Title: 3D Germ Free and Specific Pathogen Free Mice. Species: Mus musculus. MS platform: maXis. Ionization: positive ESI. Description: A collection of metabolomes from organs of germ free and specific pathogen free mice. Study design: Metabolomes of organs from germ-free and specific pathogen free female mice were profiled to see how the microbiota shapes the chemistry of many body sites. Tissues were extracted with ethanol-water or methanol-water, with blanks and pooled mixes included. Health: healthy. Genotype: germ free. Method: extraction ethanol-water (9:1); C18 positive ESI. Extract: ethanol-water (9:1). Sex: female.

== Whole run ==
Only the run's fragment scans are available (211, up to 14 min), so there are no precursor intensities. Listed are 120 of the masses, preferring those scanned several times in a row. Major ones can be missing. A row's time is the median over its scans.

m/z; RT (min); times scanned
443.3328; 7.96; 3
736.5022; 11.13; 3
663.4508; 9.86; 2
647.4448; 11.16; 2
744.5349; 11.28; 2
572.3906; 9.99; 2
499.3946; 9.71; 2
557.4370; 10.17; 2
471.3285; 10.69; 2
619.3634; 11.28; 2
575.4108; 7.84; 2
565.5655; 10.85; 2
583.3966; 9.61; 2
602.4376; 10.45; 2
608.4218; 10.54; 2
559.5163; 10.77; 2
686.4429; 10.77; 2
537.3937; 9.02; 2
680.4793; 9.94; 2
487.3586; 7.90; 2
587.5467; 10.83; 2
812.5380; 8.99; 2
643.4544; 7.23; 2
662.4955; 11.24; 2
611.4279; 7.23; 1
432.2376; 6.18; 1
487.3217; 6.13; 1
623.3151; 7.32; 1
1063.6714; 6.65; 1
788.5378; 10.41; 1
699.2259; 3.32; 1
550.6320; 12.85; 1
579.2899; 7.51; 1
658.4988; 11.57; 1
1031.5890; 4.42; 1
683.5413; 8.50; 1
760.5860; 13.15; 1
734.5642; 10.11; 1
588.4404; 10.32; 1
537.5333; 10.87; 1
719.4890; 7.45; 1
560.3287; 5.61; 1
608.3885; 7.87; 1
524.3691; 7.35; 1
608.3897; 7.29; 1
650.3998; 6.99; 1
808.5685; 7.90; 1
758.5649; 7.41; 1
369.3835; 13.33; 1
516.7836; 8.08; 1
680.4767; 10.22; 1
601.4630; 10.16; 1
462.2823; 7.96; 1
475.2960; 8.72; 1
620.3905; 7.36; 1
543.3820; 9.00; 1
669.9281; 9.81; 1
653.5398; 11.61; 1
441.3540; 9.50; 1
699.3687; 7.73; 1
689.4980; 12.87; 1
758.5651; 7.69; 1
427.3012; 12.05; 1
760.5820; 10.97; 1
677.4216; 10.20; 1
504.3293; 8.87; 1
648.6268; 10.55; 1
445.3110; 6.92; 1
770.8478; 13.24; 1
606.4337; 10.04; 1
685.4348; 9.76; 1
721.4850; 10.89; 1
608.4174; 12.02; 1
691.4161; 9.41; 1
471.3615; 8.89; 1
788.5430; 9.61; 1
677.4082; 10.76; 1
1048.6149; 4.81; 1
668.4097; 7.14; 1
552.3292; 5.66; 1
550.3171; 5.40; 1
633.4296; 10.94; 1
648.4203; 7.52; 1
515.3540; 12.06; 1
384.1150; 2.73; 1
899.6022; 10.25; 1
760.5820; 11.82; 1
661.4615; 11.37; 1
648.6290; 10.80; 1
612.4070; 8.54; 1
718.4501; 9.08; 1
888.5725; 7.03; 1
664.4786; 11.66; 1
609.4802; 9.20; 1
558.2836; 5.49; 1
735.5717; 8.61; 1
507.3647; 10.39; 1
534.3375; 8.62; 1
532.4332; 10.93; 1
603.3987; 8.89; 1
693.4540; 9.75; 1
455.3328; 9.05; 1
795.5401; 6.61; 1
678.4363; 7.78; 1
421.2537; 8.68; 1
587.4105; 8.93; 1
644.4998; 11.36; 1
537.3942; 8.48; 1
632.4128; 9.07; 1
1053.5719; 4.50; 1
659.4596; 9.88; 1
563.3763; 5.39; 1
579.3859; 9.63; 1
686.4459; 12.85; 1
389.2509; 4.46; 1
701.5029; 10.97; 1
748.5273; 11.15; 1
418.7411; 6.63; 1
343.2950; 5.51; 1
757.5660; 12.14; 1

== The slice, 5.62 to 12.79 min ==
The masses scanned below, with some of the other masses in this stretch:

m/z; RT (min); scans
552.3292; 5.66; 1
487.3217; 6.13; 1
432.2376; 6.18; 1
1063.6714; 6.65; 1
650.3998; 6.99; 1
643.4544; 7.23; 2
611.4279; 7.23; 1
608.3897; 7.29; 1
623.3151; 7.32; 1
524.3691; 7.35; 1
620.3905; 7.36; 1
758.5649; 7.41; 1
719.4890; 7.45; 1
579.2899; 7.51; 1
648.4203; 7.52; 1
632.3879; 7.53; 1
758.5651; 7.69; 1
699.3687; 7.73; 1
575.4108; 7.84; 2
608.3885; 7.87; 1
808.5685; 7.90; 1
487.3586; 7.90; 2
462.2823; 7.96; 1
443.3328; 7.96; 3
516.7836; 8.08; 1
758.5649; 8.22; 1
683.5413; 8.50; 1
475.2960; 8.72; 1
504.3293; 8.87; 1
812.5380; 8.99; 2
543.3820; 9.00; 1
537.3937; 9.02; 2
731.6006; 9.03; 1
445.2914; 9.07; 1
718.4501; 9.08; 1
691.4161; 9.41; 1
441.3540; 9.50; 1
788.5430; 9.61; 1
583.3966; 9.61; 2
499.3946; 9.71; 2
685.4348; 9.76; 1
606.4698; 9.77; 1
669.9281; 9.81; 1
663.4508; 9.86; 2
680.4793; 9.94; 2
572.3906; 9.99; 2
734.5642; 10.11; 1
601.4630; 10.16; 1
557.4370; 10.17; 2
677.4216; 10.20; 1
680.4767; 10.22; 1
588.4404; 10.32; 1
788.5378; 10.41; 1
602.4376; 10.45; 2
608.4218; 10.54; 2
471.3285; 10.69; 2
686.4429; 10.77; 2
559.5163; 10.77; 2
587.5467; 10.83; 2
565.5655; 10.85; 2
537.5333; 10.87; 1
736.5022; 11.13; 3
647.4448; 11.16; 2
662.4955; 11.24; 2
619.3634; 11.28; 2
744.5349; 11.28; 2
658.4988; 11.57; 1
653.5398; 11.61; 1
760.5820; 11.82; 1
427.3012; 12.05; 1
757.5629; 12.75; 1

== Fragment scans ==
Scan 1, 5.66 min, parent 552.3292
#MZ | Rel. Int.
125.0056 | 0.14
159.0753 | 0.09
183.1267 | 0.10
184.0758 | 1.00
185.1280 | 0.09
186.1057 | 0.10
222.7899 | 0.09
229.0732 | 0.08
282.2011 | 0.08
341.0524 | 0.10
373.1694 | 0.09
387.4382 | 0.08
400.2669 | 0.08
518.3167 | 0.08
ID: Tentative composition C26H51NO9P+. This scan alone may not settle the call. Confidence 0.77.
Assigned peaks:
m/z 400.2669 C21H38NO6+
m/z 184.0758 C12H10NO+

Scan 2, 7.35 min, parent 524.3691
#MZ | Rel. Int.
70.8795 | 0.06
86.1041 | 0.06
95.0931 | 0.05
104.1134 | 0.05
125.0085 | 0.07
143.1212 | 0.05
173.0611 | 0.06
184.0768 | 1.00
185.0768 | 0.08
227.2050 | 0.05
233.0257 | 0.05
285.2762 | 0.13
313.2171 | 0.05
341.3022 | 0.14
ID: Composition C26H55NO7P+; not identified further. Confidence 0.98. Likely class: Glycerophospholipids. This scan alone may not settle the call.
Assigned peaks:
m/z 184.0768 C12H10NO+

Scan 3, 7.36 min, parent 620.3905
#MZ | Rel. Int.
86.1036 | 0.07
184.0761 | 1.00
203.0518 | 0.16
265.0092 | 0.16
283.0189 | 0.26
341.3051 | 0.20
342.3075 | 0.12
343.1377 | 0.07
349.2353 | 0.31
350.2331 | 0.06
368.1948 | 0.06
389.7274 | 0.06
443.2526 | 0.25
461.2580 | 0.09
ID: Tentative composition C31H59NO9P+. Confidence 0.74. Likely class: Glycerophospholipids.
Assigned peaks:
m/z 350.2331 C20H32NO4+
m/z 349.2353 C21H33O4+
m/z 341.3051 C21H41O3+
m/z 265.0092 C8H10O8P+
m/z 184.0761 C12H10NO+

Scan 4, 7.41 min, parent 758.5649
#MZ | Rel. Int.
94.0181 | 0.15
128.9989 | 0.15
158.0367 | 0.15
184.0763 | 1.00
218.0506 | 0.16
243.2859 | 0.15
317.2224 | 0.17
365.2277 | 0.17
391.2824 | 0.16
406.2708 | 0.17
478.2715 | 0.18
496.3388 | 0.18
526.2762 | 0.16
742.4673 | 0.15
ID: C42H81NO8P+; most likely C42H80NO8P as [M+H]+. No structure assigned. This scan alone may not settle the call. Confidence 0.82.
Assigned peaks:
m/z 496.3388 C24H51NO7P+
m/z 406.2708 C20H41NO5P+
m/z 391.2824 C24H39O4+
m/z 365.2277 C28H29+
m/z 317.2224 C17H34O3P+
m/z 184.0763 C12H10NO+

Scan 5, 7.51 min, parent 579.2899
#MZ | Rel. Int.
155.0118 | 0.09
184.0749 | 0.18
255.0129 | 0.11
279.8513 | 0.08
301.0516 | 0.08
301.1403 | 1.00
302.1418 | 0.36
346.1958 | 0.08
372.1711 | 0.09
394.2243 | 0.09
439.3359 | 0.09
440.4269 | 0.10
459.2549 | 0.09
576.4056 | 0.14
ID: Tentative composition C32H44NaO8+. This scan alone may not settle the call. Confidence 0.82.
Assigned peaks:
m/z 459.2549 C30H35O4+
m/z 301.1403 C16H22NaO4+
m/z 255.0129 C10H7O8+

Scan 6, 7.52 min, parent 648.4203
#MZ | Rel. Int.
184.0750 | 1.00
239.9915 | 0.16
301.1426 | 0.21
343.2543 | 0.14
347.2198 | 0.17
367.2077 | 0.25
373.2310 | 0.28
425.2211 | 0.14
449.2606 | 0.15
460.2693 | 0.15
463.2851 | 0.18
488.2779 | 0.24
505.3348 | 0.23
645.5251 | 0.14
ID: Tentative composition C33H63NO9P+. This scan alone may not settle the call. Confidence 0.69.
Assigned peaks:
m/z 488.2779 C24H43NO7P+
m/z 460.2693 C19H43NO9P+
m/z 347.2198 C21H31O4+
m/z 184.0750 C12H10NO+

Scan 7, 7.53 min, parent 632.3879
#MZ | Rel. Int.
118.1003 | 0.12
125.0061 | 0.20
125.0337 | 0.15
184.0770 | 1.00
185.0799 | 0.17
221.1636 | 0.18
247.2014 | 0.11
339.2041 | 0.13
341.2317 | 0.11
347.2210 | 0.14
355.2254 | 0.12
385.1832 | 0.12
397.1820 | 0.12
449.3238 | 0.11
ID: Tentative composition C32H59NO9P+. This scan alone may not settle the call.

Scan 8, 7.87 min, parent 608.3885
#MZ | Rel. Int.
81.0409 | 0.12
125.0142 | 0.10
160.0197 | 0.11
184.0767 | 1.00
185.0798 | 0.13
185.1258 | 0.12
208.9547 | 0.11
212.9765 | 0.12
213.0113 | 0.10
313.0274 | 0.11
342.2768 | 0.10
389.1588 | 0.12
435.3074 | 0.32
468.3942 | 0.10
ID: Tentative composition C30H59NO9P+. This scan alone may not settle the call.

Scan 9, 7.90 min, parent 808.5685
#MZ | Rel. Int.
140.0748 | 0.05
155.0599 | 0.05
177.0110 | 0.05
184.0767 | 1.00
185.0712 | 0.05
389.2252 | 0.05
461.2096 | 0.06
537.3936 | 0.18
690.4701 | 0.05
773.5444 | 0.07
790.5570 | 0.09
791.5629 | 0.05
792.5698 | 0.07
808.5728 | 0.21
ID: Tentatively CCCCCCCCCCCCCCCC(=O)OCC(COP(=O)([O-])OCC[N+](C)(C)C)OC(=O)CCCCCCCC1OOC(CCCCCCCC)O1 or a related isomer (C42H82NO11P, [M+H]+). Confidence 0.68. Likely class: Glycerophospholipids.
Assigned peaks:
m/z 808.5728 C42H83NO11P+ precursor
m/z 790.5570 C42H81NO10P+
m/z 690.4701 C36H69NO9P+
m/z 537.3936 C28H58O7P+
m/z 184.0767 C12H10NO+

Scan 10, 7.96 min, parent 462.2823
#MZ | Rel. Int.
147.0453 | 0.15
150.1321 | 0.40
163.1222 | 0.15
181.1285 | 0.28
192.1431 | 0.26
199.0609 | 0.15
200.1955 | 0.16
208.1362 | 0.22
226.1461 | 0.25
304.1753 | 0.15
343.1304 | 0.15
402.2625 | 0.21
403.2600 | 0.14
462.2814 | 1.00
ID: Losses from the precursor: C2H4O2 to 402.2625. By mass alone: 163.1222 C10H15N2+.

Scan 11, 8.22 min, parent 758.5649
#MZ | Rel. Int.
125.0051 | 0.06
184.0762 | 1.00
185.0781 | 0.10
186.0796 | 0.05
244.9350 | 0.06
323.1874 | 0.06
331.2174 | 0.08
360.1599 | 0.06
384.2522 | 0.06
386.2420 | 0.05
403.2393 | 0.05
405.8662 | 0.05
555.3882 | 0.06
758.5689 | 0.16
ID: C42H81NO8P+; most likely C42H80NO8P as [M+H]+. No structure assigned. Confidence 0.75. Likely class: Glycerophospholipids.
Assigned peaks:
m/z 758.5689 C42H81NO8P+ precursor
m/z 403.2393 C24H36O3P+
m/z 184.0762 C12H10NO+

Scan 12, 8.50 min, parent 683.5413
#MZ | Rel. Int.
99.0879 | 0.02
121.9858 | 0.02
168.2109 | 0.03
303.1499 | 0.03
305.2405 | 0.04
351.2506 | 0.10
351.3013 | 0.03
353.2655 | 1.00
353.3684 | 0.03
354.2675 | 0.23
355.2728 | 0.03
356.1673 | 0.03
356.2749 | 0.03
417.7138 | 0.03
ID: Tentative composition C38H76NaO8+. This scan alone may not settle the call. Confidence 0.80.
Assigned peaks:
m/z 353.2655 C19H38NaO4+
m/z 351.2506 C19H36NaO4+

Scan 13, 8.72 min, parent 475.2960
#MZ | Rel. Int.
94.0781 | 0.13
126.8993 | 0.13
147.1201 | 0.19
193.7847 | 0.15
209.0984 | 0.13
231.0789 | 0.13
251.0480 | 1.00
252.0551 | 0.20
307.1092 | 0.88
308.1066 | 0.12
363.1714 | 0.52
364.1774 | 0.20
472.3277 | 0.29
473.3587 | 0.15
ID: C28H44O4P+; most likely C28H43O4P as [M+H]+. No structure assigned.

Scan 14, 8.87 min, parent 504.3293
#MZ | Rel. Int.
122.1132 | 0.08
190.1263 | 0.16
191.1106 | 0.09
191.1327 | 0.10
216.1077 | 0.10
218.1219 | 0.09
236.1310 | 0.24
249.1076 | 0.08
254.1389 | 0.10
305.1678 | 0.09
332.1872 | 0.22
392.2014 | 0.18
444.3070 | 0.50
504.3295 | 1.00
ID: Composition C27H47NNaO6+; not identified further. This scan alone may not settle the call.

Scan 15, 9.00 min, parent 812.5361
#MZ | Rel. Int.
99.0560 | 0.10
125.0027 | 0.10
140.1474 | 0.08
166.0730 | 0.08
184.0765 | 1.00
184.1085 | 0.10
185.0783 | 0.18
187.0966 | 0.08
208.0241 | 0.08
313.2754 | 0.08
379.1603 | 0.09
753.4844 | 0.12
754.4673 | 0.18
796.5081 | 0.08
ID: Tentative composition C42H80NNaO10P+. This scan alone may not settle the call. Confidence 0.69.
Assigned peaks:
m/z 796.5081 C41H76NNaO10P+
m/z 754.4673 C38H70NNaO10P+
m/z 313.2754 C19H37O3+
m/z 208.0241 C9H6NO5+
m/z 187.0966 C9H15O4+
m/z 184.1085 C11H15NNa+
m/z 184.0765 C12H10NO+

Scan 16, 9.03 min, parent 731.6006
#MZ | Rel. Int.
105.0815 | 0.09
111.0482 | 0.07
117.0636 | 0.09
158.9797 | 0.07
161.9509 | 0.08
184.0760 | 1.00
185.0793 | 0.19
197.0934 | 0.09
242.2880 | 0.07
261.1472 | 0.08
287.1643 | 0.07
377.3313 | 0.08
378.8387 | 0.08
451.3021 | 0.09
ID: Tentative composition C41H84N2O6P+. This scan alone may not settle the call. Confidence 0.76.
Assigned peaks:
m/z 287.1643 C18H23O3+
m/z 261.1472 C16H21O3+
m/z 197.0934 C7H18O4P+
m/z 184.0760 C12H10NO+

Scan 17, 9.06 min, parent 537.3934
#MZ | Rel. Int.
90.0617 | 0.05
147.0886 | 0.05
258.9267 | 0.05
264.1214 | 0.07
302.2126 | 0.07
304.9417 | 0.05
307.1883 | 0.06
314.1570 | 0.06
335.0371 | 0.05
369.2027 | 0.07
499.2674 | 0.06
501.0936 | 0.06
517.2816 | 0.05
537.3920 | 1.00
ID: Tentative composition C35H53O4+. This scan alone may not settle the call.

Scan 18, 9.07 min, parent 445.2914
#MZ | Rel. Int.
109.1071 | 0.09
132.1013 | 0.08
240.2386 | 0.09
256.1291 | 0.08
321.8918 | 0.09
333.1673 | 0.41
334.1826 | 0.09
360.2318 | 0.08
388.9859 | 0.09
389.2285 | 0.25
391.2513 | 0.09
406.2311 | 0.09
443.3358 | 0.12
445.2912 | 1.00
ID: Tentative composition C25H42NaO5+. Another ion of the same compound would help confirm this.

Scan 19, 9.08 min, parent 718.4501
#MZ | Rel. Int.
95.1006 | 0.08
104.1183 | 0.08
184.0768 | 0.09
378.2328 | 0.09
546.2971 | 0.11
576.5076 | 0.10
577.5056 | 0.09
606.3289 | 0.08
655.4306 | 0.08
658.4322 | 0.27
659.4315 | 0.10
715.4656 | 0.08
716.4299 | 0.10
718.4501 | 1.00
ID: Losses from the precursor: C2H4O2 to 658.4322. By mass alone: 104.1183 C4H14N3+.

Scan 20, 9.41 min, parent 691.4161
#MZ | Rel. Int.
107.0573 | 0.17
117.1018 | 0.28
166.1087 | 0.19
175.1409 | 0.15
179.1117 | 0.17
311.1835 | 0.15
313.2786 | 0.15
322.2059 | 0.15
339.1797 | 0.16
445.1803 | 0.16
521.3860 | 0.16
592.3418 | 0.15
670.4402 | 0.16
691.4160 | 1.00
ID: Tentative composition C40H60NaO8+. Another ion of the same compound would help confirm this.

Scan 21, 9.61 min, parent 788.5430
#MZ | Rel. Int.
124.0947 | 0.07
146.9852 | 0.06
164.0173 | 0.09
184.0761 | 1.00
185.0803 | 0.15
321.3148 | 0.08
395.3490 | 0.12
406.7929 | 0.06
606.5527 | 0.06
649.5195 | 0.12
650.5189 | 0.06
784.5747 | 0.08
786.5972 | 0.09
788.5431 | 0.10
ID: A weak lead: PS 36:2, C42H78NO10P, [M+H]+. Confidence 0.58.
Assigned peaks:
m/z 788.5431 C42H79NO10P+ precursor
m/z 321.3148 C22H41O+
m/z 184.0761 C12H10NO+
m/z 146.9852 C4H4O4P+

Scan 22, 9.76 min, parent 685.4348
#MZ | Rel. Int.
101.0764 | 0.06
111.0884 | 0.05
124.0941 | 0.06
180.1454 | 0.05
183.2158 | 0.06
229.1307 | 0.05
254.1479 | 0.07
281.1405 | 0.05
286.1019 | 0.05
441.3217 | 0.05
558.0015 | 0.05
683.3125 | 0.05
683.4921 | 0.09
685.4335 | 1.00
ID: Composition C42H63NaO4P+; not identified further. Another ion of the same compound would help confirm this.

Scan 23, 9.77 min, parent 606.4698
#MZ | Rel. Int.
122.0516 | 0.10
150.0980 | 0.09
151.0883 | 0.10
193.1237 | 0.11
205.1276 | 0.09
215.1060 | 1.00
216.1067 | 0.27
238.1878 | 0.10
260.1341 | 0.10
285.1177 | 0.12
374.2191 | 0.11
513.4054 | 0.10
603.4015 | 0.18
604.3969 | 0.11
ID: Unassigned.

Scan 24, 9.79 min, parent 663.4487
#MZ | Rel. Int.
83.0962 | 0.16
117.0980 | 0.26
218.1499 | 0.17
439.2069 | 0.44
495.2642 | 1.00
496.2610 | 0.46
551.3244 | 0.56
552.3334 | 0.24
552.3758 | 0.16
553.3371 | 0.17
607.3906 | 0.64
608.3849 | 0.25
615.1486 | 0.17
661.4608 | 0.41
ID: Composition C42H64O4P+; not identified further. This scan alone may not settle the call.

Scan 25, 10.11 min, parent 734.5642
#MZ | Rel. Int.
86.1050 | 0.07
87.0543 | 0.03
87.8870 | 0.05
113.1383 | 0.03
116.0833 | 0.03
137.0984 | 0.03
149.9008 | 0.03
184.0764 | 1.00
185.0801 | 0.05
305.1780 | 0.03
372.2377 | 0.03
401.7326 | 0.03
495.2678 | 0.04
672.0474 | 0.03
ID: Tentative composition C40H81NO8P+. Confidence 0.69.
Assigned peaks:
m/z 184.0764 C12H10NO+

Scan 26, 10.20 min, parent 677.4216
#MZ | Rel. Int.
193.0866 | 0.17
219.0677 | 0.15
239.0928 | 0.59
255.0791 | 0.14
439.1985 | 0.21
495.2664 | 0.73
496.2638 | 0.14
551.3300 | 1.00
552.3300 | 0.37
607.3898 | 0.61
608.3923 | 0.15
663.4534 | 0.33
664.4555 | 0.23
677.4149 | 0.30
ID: Not annotated.

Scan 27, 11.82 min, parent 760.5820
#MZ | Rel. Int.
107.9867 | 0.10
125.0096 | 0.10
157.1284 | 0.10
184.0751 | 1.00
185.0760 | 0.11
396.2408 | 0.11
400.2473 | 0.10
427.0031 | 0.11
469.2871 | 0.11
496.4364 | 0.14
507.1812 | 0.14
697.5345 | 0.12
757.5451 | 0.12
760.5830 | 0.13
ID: Likely the lipid PC 34:1 (C42H82NO8P, [M+H]+). Confidence 0.75.
Assigned peaks:
m/z 760.5830 C42H83NO8P+ precursor
m/z 496.4364 C30H58NO4+
m/z 396.2408 C22H37O4P+•
m/z 184.0751 C12H10NO+

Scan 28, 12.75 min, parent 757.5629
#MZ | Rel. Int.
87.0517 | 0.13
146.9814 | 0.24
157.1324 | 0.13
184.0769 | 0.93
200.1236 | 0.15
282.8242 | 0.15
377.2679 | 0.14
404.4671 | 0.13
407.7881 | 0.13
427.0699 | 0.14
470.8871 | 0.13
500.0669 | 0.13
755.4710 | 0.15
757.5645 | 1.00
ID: A weak lead: SM 40:7;O2, C45H79N2O6P, [M+H-H2O]+.

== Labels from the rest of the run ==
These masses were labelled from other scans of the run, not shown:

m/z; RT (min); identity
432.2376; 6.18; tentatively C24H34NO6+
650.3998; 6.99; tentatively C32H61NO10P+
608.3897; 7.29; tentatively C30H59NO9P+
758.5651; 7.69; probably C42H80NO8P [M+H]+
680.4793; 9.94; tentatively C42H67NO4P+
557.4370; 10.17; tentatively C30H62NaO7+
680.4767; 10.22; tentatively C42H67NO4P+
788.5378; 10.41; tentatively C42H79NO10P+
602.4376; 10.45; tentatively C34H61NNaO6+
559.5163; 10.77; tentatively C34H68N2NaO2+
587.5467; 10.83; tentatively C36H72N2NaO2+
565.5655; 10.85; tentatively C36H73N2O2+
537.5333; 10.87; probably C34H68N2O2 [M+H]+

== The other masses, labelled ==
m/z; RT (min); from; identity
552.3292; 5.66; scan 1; tentatively C26H51NO9P+
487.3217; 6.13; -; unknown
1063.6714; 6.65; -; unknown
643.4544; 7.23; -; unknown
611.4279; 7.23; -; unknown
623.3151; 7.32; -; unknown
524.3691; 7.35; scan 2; probably C26H55NO7P+
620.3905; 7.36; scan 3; tentatively C31H59NO9P+
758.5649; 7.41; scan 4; probably C42H80NO8P [M+H]+
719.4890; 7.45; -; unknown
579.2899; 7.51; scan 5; tentatively C32H44NaO8+
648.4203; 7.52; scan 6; tentatively C33H63NO9P+
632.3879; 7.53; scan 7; tentatively C32H59NO9P+
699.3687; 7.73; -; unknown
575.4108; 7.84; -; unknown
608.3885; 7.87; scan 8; tentatively C30H59NO9P+
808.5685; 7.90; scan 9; tentatively CCCCCCCCCCCCCCCC(=O)OCC(COP(=O)([O-])OCC[N+](C)(C)C)OC(=O)CCCCCCCC1OOC(CCCCCCCC)O1 or an isomer, C42H82NO11P [M+H]+
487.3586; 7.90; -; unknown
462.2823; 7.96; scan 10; unknown
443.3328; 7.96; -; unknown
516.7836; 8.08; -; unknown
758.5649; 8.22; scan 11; probably C42H80NO8P [M+H]+
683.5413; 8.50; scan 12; tentatively C38H76NaO8+
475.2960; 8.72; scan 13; probably C28H43O4P [M+H]+
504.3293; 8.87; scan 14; probably C27H47NNaO6+
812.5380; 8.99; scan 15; tentatively C42H80NNaO10P+
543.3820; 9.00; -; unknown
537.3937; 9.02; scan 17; tentatively C35H53O4+
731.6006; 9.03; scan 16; tentatively C41H84N2O6P+
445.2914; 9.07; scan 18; tentatively C25H42NaO5+
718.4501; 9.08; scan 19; unknown
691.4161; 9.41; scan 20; tentatively C40H60NaO8+
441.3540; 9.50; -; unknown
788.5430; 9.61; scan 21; tentatively PS 36:2, C42H78NO10P [M+H]+
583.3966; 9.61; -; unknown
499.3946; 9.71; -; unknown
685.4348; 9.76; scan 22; probably C42H63NaO4P+
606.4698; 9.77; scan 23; unknown
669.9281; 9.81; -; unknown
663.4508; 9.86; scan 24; probably C42H64O4P+
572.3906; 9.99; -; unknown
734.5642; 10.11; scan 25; tentatively C40H81NO8P+
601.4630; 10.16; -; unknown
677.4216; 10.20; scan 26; unknown
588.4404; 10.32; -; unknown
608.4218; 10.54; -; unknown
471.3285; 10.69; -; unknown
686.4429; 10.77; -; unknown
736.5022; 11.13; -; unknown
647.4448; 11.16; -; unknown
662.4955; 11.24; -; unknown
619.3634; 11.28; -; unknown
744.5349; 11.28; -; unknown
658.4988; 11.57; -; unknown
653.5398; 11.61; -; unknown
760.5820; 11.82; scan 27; likely PC 34:1, C42H82NO8P [M+H]+
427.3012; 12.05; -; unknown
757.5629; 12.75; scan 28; tentatively SM 40:7;O2, C45H79N2O6P [M+H-H2O]+